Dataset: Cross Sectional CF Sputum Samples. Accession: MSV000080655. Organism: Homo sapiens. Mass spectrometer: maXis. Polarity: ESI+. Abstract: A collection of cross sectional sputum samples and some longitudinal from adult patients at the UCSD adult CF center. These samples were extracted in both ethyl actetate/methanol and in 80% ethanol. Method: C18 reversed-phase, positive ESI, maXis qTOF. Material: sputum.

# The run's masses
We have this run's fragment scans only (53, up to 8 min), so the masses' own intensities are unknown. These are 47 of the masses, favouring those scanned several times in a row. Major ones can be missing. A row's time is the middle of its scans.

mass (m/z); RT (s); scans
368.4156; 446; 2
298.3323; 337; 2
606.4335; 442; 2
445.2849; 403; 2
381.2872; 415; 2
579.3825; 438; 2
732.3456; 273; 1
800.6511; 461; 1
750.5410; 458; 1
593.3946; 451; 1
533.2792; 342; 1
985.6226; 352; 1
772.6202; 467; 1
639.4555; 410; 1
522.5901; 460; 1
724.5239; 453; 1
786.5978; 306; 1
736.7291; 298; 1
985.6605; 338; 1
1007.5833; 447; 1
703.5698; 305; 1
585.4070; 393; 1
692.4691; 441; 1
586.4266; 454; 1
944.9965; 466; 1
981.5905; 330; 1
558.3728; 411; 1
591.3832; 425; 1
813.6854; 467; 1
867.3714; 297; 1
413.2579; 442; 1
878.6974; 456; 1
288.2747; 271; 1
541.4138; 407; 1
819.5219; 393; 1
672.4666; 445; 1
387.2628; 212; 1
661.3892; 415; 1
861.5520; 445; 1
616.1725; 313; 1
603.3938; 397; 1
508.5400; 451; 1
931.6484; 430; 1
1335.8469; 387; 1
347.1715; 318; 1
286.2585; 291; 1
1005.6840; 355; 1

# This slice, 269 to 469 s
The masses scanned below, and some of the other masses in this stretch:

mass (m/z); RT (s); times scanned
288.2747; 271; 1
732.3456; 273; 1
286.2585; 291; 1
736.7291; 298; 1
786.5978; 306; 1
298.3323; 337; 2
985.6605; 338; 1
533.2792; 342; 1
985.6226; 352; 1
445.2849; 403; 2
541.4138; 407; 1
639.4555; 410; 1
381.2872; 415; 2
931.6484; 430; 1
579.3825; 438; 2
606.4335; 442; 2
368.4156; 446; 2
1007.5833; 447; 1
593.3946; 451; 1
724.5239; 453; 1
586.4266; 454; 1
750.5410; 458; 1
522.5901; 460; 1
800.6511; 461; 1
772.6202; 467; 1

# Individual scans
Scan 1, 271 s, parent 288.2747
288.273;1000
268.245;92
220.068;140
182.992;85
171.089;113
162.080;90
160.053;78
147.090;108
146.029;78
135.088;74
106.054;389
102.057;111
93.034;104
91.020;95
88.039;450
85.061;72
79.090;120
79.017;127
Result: Fragments with one fitting formula: 88.039 C3H6NO2+.

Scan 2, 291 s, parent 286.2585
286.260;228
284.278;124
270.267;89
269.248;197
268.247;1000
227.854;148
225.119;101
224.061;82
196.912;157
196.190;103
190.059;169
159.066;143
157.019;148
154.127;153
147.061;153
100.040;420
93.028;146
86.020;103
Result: Precursor loses H2O to 268.247.

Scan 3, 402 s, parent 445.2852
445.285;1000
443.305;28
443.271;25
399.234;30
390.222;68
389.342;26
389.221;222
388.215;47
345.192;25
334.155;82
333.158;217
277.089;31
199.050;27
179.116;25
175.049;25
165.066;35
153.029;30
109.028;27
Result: Precursor loses C4H8 to 389.221. Fragments with one fitting formula: 153.029 C6H5N2O3+.

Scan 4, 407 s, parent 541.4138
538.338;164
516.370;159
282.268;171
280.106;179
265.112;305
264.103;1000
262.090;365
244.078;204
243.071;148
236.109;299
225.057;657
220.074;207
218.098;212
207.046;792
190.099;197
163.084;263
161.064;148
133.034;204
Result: No confident match or formula.

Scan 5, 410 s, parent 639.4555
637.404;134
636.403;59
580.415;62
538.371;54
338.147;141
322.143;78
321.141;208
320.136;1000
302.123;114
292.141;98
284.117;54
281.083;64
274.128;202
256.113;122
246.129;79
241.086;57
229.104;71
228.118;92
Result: Tentative formulas, best first: C35H63N2O8+ 0.13.

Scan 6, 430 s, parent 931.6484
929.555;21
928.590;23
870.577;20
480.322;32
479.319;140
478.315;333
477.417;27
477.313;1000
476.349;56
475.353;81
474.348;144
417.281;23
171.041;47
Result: Tentative composition C52H92NaO12+.
Peaks:
  171.041 C9H8NaO2+
  475.353 C31H48NaO2+

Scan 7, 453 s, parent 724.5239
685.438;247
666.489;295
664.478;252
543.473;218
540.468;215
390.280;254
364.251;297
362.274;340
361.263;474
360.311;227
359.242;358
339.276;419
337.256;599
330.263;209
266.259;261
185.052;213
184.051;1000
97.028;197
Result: Tentative formulas, best first: C39H76NNaO7P+ 0.22.

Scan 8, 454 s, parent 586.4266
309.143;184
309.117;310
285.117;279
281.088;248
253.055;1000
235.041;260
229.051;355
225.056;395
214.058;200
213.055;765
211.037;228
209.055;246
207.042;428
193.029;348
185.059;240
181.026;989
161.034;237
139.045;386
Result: Unassigned.

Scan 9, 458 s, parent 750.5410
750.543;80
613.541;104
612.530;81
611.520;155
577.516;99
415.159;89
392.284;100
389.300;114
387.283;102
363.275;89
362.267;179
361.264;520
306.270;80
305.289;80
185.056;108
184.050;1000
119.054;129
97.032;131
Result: Tentatively the lipid PA O-40:7 (C43H73O7P, [M+NH4]+).
Peaks:
  577.516 C37H69O4+
  750.543 C43H77NO7P+ (precursor)

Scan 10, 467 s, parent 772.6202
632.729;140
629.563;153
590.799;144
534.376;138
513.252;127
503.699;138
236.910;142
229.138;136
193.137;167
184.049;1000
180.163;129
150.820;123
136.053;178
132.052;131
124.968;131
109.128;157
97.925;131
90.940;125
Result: Tentatively the lipid PC 36:0 (C44H88NO8P, [M+H-H2O]+). Much of the strong signal is not assigned to this ion.

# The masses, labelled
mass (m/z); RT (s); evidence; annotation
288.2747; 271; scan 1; unassigned
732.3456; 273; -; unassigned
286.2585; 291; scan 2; unassigned
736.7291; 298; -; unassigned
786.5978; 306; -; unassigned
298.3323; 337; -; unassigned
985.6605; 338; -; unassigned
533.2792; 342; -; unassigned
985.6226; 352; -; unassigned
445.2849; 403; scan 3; unassigned
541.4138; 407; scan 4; unassigned
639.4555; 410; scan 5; unassigned
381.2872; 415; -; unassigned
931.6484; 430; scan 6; tentatively C52H92NaO12+
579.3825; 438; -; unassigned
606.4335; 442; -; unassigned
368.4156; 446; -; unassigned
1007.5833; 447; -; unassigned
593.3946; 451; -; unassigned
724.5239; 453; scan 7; unassigned
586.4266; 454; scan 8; unassigned
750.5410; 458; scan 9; tentatively PA O-40:7, C43H73O7P [M+NH4]+
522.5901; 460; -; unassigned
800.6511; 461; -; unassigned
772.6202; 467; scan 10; tentatively PC 36:0, C44H88NO8P [M+H-H2O]+ (the spectrum may be mixed)